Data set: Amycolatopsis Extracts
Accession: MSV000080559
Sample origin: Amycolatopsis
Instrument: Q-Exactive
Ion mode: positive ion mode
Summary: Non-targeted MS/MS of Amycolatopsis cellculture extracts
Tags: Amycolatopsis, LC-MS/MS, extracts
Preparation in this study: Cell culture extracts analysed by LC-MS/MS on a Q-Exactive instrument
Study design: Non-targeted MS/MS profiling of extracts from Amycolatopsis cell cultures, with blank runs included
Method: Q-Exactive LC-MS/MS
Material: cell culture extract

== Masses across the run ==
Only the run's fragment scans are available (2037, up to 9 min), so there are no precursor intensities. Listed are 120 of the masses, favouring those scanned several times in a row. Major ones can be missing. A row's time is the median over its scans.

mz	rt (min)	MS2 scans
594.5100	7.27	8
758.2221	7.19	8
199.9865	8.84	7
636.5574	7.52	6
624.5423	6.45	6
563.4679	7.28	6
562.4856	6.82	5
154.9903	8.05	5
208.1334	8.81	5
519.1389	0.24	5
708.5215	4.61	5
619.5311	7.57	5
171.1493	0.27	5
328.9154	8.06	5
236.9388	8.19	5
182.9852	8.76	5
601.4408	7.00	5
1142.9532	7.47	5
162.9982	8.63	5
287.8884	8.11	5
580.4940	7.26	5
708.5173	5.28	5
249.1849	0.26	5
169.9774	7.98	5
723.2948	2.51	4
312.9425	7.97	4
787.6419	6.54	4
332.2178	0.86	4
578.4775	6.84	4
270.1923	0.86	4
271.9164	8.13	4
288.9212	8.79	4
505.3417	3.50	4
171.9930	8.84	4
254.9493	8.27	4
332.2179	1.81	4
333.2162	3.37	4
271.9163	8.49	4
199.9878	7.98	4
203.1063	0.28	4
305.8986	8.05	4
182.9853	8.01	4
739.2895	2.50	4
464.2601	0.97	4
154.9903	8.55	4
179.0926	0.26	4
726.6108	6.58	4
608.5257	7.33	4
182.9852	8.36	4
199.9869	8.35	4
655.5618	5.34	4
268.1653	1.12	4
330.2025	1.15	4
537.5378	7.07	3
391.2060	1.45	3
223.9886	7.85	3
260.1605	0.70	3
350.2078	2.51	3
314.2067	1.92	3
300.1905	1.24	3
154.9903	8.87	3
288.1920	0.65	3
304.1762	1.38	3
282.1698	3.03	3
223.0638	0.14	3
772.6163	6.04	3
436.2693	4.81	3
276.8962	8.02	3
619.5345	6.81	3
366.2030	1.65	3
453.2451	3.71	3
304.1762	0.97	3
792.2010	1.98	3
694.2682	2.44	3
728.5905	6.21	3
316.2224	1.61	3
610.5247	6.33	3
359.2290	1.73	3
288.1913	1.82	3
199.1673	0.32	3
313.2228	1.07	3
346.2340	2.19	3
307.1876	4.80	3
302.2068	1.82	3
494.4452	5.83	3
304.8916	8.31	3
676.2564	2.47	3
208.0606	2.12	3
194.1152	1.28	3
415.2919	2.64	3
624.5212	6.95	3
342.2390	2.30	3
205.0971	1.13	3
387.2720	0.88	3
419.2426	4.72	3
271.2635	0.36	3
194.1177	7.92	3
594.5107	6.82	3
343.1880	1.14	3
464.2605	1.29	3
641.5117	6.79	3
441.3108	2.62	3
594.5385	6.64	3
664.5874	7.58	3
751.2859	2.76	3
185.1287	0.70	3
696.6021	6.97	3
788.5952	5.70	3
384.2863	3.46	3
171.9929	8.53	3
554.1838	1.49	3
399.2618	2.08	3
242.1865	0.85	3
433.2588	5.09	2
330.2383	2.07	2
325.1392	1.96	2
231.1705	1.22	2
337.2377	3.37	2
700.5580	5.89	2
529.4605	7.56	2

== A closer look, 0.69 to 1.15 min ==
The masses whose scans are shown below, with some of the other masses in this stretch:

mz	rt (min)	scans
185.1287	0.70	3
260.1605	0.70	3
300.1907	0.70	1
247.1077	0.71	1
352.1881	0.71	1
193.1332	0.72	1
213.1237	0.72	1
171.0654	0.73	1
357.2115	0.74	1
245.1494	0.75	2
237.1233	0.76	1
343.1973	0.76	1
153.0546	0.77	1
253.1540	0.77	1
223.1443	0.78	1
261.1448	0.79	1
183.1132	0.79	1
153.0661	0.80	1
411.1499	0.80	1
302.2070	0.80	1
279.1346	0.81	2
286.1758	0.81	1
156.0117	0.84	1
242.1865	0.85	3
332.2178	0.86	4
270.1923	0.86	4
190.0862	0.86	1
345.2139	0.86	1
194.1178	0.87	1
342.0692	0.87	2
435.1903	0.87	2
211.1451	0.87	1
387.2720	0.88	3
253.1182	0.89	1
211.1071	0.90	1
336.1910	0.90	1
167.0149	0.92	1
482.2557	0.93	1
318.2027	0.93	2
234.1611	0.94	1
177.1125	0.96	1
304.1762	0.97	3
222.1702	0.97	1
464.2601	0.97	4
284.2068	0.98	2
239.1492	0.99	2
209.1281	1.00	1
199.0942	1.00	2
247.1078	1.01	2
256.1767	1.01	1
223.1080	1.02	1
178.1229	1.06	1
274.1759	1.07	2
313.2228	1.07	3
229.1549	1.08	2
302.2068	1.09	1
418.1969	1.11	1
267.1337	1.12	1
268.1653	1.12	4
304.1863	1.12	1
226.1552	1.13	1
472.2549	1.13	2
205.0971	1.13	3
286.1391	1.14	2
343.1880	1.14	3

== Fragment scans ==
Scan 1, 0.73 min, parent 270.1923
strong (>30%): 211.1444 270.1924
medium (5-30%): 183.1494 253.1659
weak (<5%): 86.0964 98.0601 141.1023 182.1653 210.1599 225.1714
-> The ion is C12H24N5O2+. Likely class: Carboxylic acids and derivatives.
Peaks: 98.0601 C5H8NO+ | 183.1494 C10H19N2O+ loss of C2H5N3O | 211.1444 C11H19N2O2+ loss of CH5N3 | 253.1659 C12H21N4O2+ loss of NH3 | 270.1924 precursor

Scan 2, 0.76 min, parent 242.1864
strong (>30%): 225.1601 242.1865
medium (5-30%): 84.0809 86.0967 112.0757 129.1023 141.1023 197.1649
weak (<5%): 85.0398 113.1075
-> C12H24N3O2+; most likely C12H23N3O2 as [M+H]+. No structure assigned.
Peaks: 84.0809 C5H10N+ | 85.0398 C3H5N2O+ | 86.0967 C5H12N+ | 112.0757 C6H10NO+ | 113.1075 C6H13N2+ | 129.1023 C6H13N2O+ | 141.1023 C7H13N2O+ | 197.1649 C11H21N2O+ loss of CH3NO | 225.1601 C12H21N2O2+ loss of NH3 | 242.1865 precursor
Candidates for C12H23N3O2 [M+H]+, with the chance of each: 0.40 3-(4-aminobutyl)-6-(2-methylpropyl)piperazine-2,5-dione, CC(C)CC1NC(=O)C(CCCCN)NC1=O | 0.10 3-(4-aminobutyl)-6-[(2S)-butan-2-yl]piperazine-2,5-dione, CCC(C)C1NC(=O)C(CCCCN)NC1=O (in silico) | 0.50 something else

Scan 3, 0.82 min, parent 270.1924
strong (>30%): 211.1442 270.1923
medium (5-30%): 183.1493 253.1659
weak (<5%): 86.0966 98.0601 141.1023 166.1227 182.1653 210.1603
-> The ion is C12H24N5O2+. Likely class: Carboxylic acids and derivatives.
Peaks: 98.0601 C5H8NO+ | 183.1493 C10H19N2O+ loss of C2H5N3O | 211.1442 C11H19N2O2+ loss of CH5N3 | 253.1659 C12H21N4O2+ loss of NH3 | 270.1923 precursor

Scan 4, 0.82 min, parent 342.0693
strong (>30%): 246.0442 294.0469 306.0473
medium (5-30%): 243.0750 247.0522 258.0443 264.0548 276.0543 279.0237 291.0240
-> Mass differences fit 2 H2O to 306.0473. Formula candidates: C17H10F2N3O3+, score 0.66. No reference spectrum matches.

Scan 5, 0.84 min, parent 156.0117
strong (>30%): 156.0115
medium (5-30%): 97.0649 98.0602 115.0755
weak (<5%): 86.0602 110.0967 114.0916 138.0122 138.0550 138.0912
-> No formula scored well. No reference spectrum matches.

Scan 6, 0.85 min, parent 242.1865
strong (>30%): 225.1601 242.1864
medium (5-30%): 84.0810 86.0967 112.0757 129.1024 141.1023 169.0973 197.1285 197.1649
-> C12H24N3O2+; most likely C12H23N3O2 as [M+H]+. No structure assigned.
Peaks: 84.0810 C5H10N+ | 86.0967 C5H12N+ | 112.0757 C6H10NO+ | 129.1024 C6H13N2O+ | 141.1023 C7H13N2O+ | 169.0973 C8H13N2O2+ loss of C4H11N | 197.1285 C10H17N2O2+ loss of C2H7N | 197.1649 C11H21N2O+ loss of CH3NO | 225.1601 C12H21N2O2+ loss of NH3 | 242.1864 precursor
Candidates for C12H23N3O2 [M+H]+, with the chance of each: 0.40 3-(4-aminobutyl)-6-(2-methylpropyl)piperazine-2,5-dione, CC(C)CC1NC(=O)C(CCCCN)NC1=O | 0.10 3-(4-aminobutyl)-6-[(2S)-butan-2-yl]piperazine-2,5-dione, CCC(C)C1NC(=O)C(CCCCN)NC1=O (in silico) | 0.50 something else

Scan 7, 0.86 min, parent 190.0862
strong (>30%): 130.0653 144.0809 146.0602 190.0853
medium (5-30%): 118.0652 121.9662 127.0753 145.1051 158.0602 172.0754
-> C11H12NO2+; most likely C11H11NO2 as [M+H]+. No structure assigned.
Peaks: 118.0652 C8H8N+ loss of C3H4O2 | 130.0653 C9H8N+ loss of C2H4O2 | 144.0809 C10H10N+ loss of CH2O2 | 146.0602 C9H8NO+ loss of C2H4O | 158.0602 C10H8NO+ loss of CH4O | 172.0754 C11H10NO+ loss of H2O | 190.0853 precursor
Candidates for C11H11NO2 [M+H]+, with the chance of each: 0.27 Indole-3-propionic acid, O=C(O)CCc1c[nH]c2ccccc12 | 0.08 1-hydroxy-3-(1H-indol-3-yl)propan-2-one, O=C(CO)Cc1c[nH]c2ccccc12 | 0.04 1-(5-hydroxy-1H-indol-3-yl)propan-2-one, CC(=O)Cc1c[nH]c2ccc(O)cc12 | 0.61 something else

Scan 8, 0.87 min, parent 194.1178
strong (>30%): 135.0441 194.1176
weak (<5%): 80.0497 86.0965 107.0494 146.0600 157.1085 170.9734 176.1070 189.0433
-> The ion is C11H16NO2+.
Peaks: 80.0497 C5H6N+ | 86.0965 C5H12N+ | 107.0494 C7H7O+ loss of C4H9NO | 135.0441 C8H7O2+ loss of C3H9N | 146.0600 C9H8NO+ | 176.1070 C11H14NO+ loss of H2O | 194.1176 precursor
Candidates, with the chance of each: 0.14 isoproterenol, CC(C)NCC(O)c1ccc(O)c(O)c1 as [M+H-H2O]+ | 0.06 2-phenyl-2-(propan-2-ylamino)acetic acid, CC(C)NC(C(=O)O)c1ccccc1 as [M+H]+ | 0.05 (4-carboxyphenyl)methyl-trimethylazanium, C[N+](C)(C)Cc1ccc(C(=O)O)cc1 as [M]+ | 0.04 2-phenyl-2-(propylamino)acetic acid, CCCNC(C(=O)O)c1ccccc1 as [M+H]+ | 0.71 something else

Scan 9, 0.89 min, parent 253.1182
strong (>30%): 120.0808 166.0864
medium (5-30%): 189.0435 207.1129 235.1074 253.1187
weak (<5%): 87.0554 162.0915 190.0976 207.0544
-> [M+H]+ of C12H16N2O4. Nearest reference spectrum Ser-phe, NC(CO)C(=O)NC(Cc1ccccc1)C(=O)O; the fit is partial, so an isomer is as likely. Class: Carboxylic acids and derivatives.
Peaks: 87.0554 C3H7N2O+ | 120.0808 C8H10N+ | 162.0915 C10H12NO+ loss of C2H5NO3 | 166.0864 C9H12NO2+ loss of C3H5NO2 | 207.1129 C11H15N2O2+ loss of CH2O2 | 235.1074 C12H15N2O3+ loss of H2O | 253.1187 precursor

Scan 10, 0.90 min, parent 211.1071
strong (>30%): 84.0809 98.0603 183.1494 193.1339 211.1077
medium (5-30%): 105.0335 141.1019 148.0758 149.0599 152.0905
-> Tentative composition C10H15N2O3+. Likely class: Carboxylic acids and derivatives. This scan alone may not settle the call.
Peaks: 84.0809 C5H10N+ | 98.0603 C5H8NO+ | 105.0335 C7H5O+ | 141.1019 C7H13N2O+ loss of C3H2O2 | 148.0758 C9H10NO+ loss of CH5NO2 | 149.0599 C9H9O2+ loss of CH6N2O | 211.1077 precursor
Candidates for C10H16N2O4 [M+H-H2O]+, with the chance of each: 0.24 CC(C)CC1NC(=O)C(CC(=O)O)NC1=O | 0.76 something else

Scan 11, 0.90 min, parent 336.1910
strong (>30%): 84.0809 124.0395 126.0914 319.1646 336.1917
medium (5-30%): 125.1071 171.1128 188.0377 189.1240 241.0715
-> C17H26N3O4+; most likely C17H25N3O4 as [M+H]+. No structure assigned. Likely class: Carboxylic acids and derivatives.
Peaks: 84.0809 C5H10N+ | 124.0395 C6H6NO2+ | 125.1071 C7H13N2+ | 126.0914 C7H12NO+ | 171.1128 C8H15N2O2+ | 189.1240 C8H17N2O3+ | 319.1646 C17H23N2O4+ loss of NH3 | 336.1917 precursor

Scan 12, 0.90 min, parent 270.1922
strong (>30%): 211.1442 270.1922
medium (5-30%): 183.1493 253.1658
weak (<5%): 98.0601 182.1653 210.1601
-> The ion is C12H24N5O2+. Likely class: Carboxylic acids and derivatives.
Peaks: 98.0601 C5H8NO+ | 183.1493 C10H19N2O+ loss of C2H5N3O | 211.1442 C11H19N2O2+ loss of CH5N3 | 253.1658 C12H21N4O2+ loss of NH3 | 270.1922 precursor

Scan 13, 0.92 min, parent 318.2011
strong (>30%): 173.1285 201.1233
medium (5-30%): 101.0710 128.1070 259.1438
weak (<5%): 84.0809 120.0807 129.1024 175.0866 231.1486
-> C14H28N3O5+; most likely C14H27N3O5 as [M+H]+. No structure assigned.
Peaks: 84.0809 C5H10N+ | 101.0710 C4H9N2O+ | 128.1070 C7H14NO+ | 129.1024 C6H13N2O+ | 173.1285 C8H17N2O2+ | 201.1233 C9H17N2O3+

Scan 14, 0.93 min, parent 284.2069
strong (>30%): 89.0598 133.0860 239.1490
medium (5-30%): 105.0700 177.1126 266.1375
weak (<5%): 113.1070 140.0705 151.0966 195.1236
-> [M+NH4]+ of C12H26O6; best candidate, uncertain: 3,6,9,12,15-Pentaoxaheptadecan-1-ol, CCOCCOCCOCCOCCOCCO. Likely class: Organooxygen compounds.
Peaks: 89.0598 C4H9O2+ | 105.0700 C8H9+ | 133.0860 C6H13O3+ | 195.1236 C8H19O5+ loss of C4H11NO | 239.1490 C10H23O6+ loss of C2H7N
Candidates for C12H26O6 [M+NH4]+, with the chance of each: 0.53 3,6,9,12,15-Pentaoxaheptadecan-1-ol, CCOCCOCCOCCOCCOCCO | 0.47 something else

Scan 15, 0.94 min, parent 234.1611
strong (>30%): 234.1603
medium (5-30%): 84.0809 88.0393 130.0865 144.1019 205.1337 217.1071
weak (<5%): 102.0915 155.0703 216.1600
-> Small ions: 102.0915 C5H12NO+, 84.0809 C5H10N+. Commonly read as 84.0809 (lysine or pipecolate immonium), though other structures fit. No formula scored well. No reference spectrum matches.

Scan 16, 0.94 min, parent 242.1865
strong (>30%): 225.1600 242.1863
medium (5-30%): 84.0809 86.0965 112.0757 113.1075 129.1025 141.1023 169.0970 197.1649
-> C12H24N3O2+; most likely C12H23N3O2 as [M+H]+. No structure assigned.
Peaks: 84.0809 C5H10N+ | 86.0965 C5H12N+ | 112.0757 C6H10NO+ | 113.1075 C6H13N2+ | 129.1025 C6H13N2O+ | 141.1023 C7H13N2O+ | 169.0970 C8H13N2O2+ loss of C4H11N | 197.1649 C11H21N2O+ loss of CH3NO | 225.1600 C12H21N2O2+ loss of NH3 | 242.1863 precursor
Candidates for C12H23N3O2 [M+H]+, with the chance of each: 0.40 3-(4-aminobutyl)-6-(2-methylpropyl)piperazine-2,5-dione, CC(C)CC1NC(=O)C(CCCCN)NC1=O | 0.10 3-(4-aminobutyl)-6-[(2S)-butan-2-yl]piperazine-2,5-dione, CCC(C)C1NC(=O)C(CCCCN)NC1=O (in silico) | 0.50 something else

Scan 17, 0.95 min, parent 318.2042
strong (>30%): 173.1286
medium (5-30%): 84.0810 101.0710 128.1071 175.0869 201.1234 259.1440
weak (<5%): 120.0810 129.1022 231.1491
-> C14H28N3O5+; most likely C14H27N3O5 as [M+H]+. No structure assigned.
Peaks: 84.0810 C5H10N+ | 101.0710 C4H9N2O+ | 120.0810 C8H10N+ | 128.1071 C7H14NO+ | 129.1022 C6H13N2O+ | 173.1286 C8H17N2O2+ | 201.1234 C9H17N2O3+

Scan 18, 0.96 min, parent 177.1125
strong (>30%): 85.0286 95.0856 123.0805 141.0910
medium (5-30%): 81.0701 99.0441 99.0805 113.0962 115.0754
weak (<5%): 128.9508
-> C8H17O4+; most likely C8H16O4 as [M+H]+. No structure assigned.
Peaks: 81.0701 C6H9+ | 85.0286 C4H5O2+ | 95.0856 C7H11+ | 99.0441 C5H7O2+ | 99.0805 C6H11O+ loss of C2H6O3 | 113.0962 C7H13O+ loss of CH2O2 + H2O | 115.0754 C6H11O2+ loss of C2H6O2 | 123.0805 C8H11O+ loss of 3 H2O | 141.0910 C8H13O2+ loss of 2 H2O
Candidates for C8H16O4 [M+H]+, with the chance of each: 0.06 3,4-dihydroxy-6-methylheptanoic acid, CC(C)CC(O)C(O)CC(=O)O | 0.04 2,3-Dihydropyrenophorolic acid, CC(O)CCC(O)CCC(=O)O | 0.90 something else

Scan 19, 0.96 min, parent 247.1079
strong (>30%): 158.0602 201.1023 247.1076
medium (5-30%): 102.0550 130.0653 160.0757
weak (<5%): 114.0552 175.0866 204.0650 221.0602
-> C13H15N2O3+; most likely C13H14N2O3 as [M+H]+. No structure assigned. Likely class: Carboxylic acids and derivatives.
Peaks: 102.0550 C4H8NO2+ | 130.0653 C9H8N+ | 158.0602 C10H8NO+ loss of C3H7NO2 | 160.0757 C10H10NO+ loss of C3H5NO2 | 175.0866 C10H11N2O+ loss of C3H4O2 | 201.1023 C12H13N2O+ loss of CH2O2 | 247.1076 precursor

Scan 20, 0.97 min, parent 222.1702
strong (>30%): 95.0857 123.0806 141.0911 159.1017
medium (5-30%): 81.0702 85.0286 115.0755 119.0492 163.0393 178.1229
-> C10H24NO4+; most likely C10H20O4 as [M+NH4]+. No structure assigned.
Peaks: 81.0702 C6H9+ | 85.0286 C4H5O2+ | 95.0857 C7H11+ | 115.0755 C6H11O2+ | 123.0806 C8H11O+ | 141.0911 C8H13O2+ | 159.1017 C8H15O3+

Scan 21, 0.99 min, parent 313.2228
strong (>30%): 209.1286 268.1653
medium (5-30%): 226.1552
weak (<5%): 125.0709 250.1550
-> Mass differences fit C2H7N to 268.1653. Formula candidates: C15H29N4O3+, score 0.61. Top candidate: [M+H]+ of C15H28N4O3. Assuming C15H29N4O3+: assigned product ions: 268.1653 C13H22N3O3+, 226.1552 C11H20N3O2+, 209.1286 C11H17N2O2+, 125.0709 C6H9N2O+. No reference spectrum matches.

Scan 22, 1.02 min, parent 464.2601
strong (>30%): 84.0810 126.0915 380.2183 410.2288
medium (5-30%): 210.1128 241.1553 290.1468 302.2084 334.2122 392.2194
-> C20H38N3O9+; most likely C20H37N3O9 as [M+H]+. No structure assigned.
Peaks: 84.0810 C5H10N+ | 126.0915 C7H12NO+ | 210.1128 C11H16NO3+ | 241.1553 C12H21N2O3+ | 302.2084 C14H28N3O4+ | 334.2122 C18H28N3O3+ | 380.2183 C19H30N3O5+ | 392.2194 C20H30N3O5+ | 410.2288 C20H32N3O6+ loss of 3 H2O

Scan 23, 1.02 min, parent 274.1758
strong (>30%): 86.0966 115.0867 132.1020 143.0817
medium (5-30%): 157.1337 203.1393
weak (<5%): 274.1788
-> C12H24N3O4+; most likely C12H23N3O4 as [M+H]+. No structure assigned.
Peaks: 86.0966 C5H12N+ | 115.0867 C5H11N2O+ | 132.1020 C6H14NO2+ | 143.0817 C6H11N2O2+ | 157.1337 C8H17N2O+ | 203.1393 C9H19N2O3+ loss of C3H5NO | 274.1788 precursor
Candidates for C12H23N3O4 [M+H]+, with the chance of each: 0.19 Ala-Ala-Leu, CC(C)CC(NC(=O)C(C)NC(=O)C(C)N)C(=O)O | 0.14 Ala-Ala-Ile, CCC(C)C(NC(=O)C(C)NC(=O)C(C)N)C(=O)O | 0.67 something else

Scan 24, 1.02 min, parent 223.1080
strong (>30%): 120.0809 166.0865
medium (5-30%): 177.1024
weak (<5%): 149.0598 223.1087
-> Level 2: Glycyl-L-phenylalanine | C11H14N2O3 | [M+H]+ | NCC(=O)NC(Cc1ccccc1)C(=O)O. Belongs to Organic acids and derivatives / Carboxylic acids and derivatives.
Peaks: 120.0809 C8H10N+ phenylalanine immonium | 149.0598 C9H9O2+ loss of C2H6N2O | 166.0865 C9H12NO2+ loss of C2H3NO | 177.1024 C10H13N2O+ loss of CH2O2 | 223.1087 precursor

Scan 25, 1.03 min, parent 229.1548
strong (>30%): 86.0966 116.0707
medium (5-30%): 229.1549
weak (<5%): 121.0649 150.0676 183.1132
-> Tentatively H-Ile-Pro-OH, CCC(C)C(N)C(=O)N1CCCC1C(=O)O or a related isomer (C11H20N2O3, [M+H]+). Likely class: Carboxylic acids and derivatives.
Peaks: 86.0966 C5H12N+ | 116.0707 C5H10NO2+ | 229.1549 precursor
Candidates for C11H20N2O3 [M+H]+, with the chance of each: 0.18 H-Ile-Pro-OH, CCC(C)C(N)C(=O)N1CCCC1C(=O)O | 0.14 Leucylproline, CC(C)CC(N)C(=O)N1CCCC1C(=O)O | 0.68 something else

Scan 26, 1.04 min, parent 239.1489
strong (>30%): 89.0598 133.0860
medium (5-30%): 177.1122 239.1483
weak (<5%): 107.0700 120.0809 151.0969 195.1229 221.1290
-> The ion is C10H23O6+. Likely class: Organooxygen compounds. May be an in-source fragment.
Peaks: 89.0598 C4H9O2+ | 133.0860 C6H13O3+ | 177.1122 C8H17O4+ loss of C2H6O2 | 239.1483 precursor

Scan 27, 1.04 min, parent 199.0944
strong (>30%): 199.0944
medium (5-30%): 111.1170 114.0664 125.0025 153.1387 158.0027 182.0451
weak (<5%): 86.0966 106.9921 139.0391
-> Elutes with scan 18, and the two masses fit one molecule, C8H16O4, as [M+H]+ there and [M+Na]+ here. Going by this scan only: Small ions: 139.0391 C7H7O3+, 114.0664 C4H8N3O+. No formula scored well. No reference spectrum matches.

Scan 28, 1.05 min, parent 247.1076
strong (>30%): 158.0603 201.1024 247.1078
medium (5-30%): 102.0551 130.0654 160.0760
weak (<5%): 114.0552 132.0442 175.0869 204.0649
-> C13H15N2O3+; most likely C13H14N2O3 as [M+H]+. No structure assigned. Likely class: Carboxylic acids and derivatives.
Peaks: 102.0551 C4H8NO2+ | 130.0654 C9H8N+ | 158.0603 C10H8NO+ loss of C3H7NO2 | 160.0760 C10H10NO+ loss of C3H5NO2 | 175.0869 C10H11N2O+ loss of C3H4O2 | 201.1024 C12H13N2O+ loss of CH2O2 | 247.1078 precursor

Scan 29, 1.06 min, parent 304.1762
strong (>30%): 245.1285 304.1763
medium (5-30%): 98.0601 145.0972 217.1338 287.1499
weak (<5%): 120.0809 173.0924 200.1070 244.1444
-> Likely N=C(N)NCCCC1NC(=O)C(Cc2ccccc2)NC1=O or a close isomer (C15H21N5O2, [M+H]+). Likely class: Carboxylic acids and derivatives.
Peaks: 98.0601 C5H8NO+ | 120.0809 C8H10N+ | 145.0972 C6H13N2O2+ | 200.1070 C13H14NO+ | 217.1338 C13H17N2O+ loss of C2H5N3O | 244.1444 C14H18N3O+ loss of CH4N2O | 245.1285 C14H17N2O2+ loss of CH5N3 | 287.1499 C15H19N4O2+ loss of NH3 | 304.1763 precursor

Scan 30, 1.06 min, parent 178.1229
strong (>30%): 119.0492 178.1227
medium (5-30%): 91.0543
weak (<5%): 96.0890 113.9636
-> The ion is C11H16NO+.
Peaks: 91.0543 C7H7+ loss of C4H9NO | 119.0492 C8H7O+ loss of C3H9N | 178.1227 precursor

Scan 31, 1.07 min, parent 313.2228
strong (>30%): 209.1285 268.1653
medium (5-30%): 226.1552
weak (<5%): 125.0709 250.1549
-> Mass differences fit C2H7N to 268.1653. Formula candidates: C15H29N4O3+, score 0.36. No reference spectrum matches.

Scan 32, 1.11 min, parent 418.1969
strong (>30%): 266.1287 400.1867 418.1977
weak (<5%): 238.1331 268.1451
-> Tentative composition C21H28N3O6+.
Peaks: 266.1287 C16H16N3O+ | 400.1867 C21H26N3O5+ loss of H2O | 418.1977 precursor

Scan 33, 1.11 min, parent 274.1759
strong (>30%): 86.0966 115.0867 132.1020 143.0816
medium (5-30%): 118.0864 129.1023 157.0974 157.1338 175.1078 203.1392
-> C12H24N3O4+; most likely C12H23N3O4 as [M+H]+. No structure assigned.
Peaks: 86.0966 C5H12N+ | 115.0867 C5H11N2O+ | 118.0864 C5H12NO2+ | 129.1023 C6H13N2O+ | 132.1020 C6H14NO2+ | 143.0816 C6H11N2O2+ | 157.0974 C7H13N2O2+ | 157.1338 C8H17N2O+ | 175.1078 C7H15N2O3+ loss of C5H9NO | 203.1392 C9H19N2O3+ loss of C3H5NO
Candidates for C12H23N3O4 [M+H]+, with the chance of each: 0.19 Ala-Ala-Leu, CC(C)CC(NC(=O)C(C)NC(=O)C(C)N)C(=O)O | 0.14 Ala-Ala-Ile, CCC(C)C(NC(=O)C(C)NC(=O)C(C)N)C(=O)O | 0.67 something else

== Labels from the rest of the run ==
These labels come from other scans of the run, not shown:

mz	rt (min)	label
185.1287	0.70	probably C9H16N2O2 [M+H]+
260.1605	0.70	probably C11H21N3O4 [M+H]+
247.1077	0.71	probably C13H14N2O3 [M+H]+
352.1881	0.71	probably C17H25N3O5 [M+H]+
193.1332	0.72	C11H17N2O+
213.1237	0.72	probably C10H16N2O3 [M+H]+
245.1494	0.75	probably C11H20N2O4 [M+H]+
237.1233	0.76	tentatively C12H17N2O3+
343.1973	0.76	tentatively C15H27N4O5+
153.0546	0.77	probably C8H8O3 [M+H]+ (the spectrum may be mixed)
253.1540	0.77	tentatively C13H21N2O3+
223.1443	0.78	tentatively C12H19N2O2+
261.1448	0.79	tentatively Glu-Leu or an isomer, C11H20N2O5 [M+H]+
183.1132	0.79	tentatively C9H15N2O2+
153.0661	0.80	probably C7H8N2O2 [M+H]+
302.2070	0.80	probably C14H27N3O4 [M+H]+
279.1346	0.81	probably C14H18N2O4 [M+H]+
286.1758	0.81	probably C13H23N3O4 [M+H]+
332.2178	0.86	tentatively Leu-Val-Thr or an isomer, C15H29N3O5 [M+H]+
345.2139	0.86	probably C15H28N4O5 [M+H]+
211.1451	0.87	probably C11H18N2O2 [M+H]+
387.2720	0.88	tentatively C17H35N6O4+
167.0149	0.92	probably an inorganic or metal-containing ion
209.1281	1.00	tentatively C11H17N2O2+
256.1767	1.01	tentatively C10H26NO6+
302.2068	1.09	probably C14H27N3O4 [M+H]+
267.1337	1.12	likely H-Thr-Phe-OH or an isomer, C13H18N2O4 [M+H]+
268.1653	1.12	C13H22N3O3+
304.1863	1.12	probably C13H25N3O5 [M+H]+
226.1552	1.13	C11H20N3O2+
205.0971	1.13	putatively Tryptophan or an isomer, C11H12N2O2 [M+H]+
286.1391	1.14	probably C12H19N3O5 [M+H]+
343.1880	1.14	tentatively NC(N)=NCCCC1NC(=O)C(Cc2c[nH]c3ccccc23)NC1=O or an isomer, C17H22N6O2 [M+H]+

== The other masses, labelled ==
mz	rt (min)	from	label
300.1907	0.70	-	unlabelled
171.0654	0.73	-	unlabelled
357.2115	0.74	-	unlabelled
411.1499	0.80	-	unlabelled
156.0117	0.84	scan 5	unlabelled
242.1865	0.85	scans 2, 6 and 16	probably C12H23N3O2 [M+H]+
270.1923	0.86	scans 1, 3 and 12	C12H24N5O2+
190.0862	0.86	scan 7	probably C11H11NO2 [M+H]+
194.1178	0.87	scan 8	C11H16NO2+
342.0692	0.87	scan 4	unlabelled
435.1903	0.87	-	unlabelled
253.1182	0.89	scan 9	tentatively Ser-phe or an isomer, C12H16N2O4 [M+H]+
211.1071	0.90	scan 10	tentatively C10H15N2O3+
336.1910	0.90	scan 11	probably C17H25N3O4 [M+H]+
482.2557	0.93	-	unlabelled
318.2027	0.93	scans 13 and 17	probably C14H27N3O5 [M+H]+
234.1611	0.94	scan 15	unlabelled
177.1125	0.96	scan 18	probably C8H16O4 [M+H]+
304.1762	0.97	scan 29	likely N=C(N)NCCCC1NC(=O)C(Cc2ccccc2)NC1=O or an isomer, C15H21N5O2 [M+H]+
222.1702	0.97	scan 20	probably C10H20O4 [M+NH4]+
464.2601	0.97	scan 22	probably C20H37N3O9 [M+H]+
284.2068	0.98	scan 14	tentatively 3,6,9,12,15-Pentaoxaheptadecan-1-ol, C12H26O6 [M+NH4]+, usually a lab contaminant
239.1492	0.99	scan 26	C10H23O6+
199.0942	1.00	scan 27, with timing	probably [M+Na]+ of the molecule that gives 177.1125 (C8H16O4)
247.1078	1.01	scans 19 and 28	probably C13H14N2O3 [M+H]+
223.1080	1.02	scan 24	putatively Glycyl-L-phenylalanine, C11H14N2O3 [M+H]+
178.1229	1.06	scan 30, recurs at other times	C11H16NO+ (perhaps background, or a peak's tail)
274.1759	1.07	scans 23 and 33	probably C12H23N3O4 [M+H]+
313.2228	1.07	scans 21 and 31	unlabelled
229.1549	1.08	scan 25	tentatively H-Ile-Pro-OH or an isomer, C11H20N2O3 [M+H]+
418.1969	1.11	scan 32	tentatively C21H28N3O6+
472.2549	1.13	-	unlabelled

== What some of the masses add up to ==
- At 0.96 min, 2 masses probably come from one molecule, C8H16O4: 177.1125 [M+H]+ and 199.0942 [M+Na]+.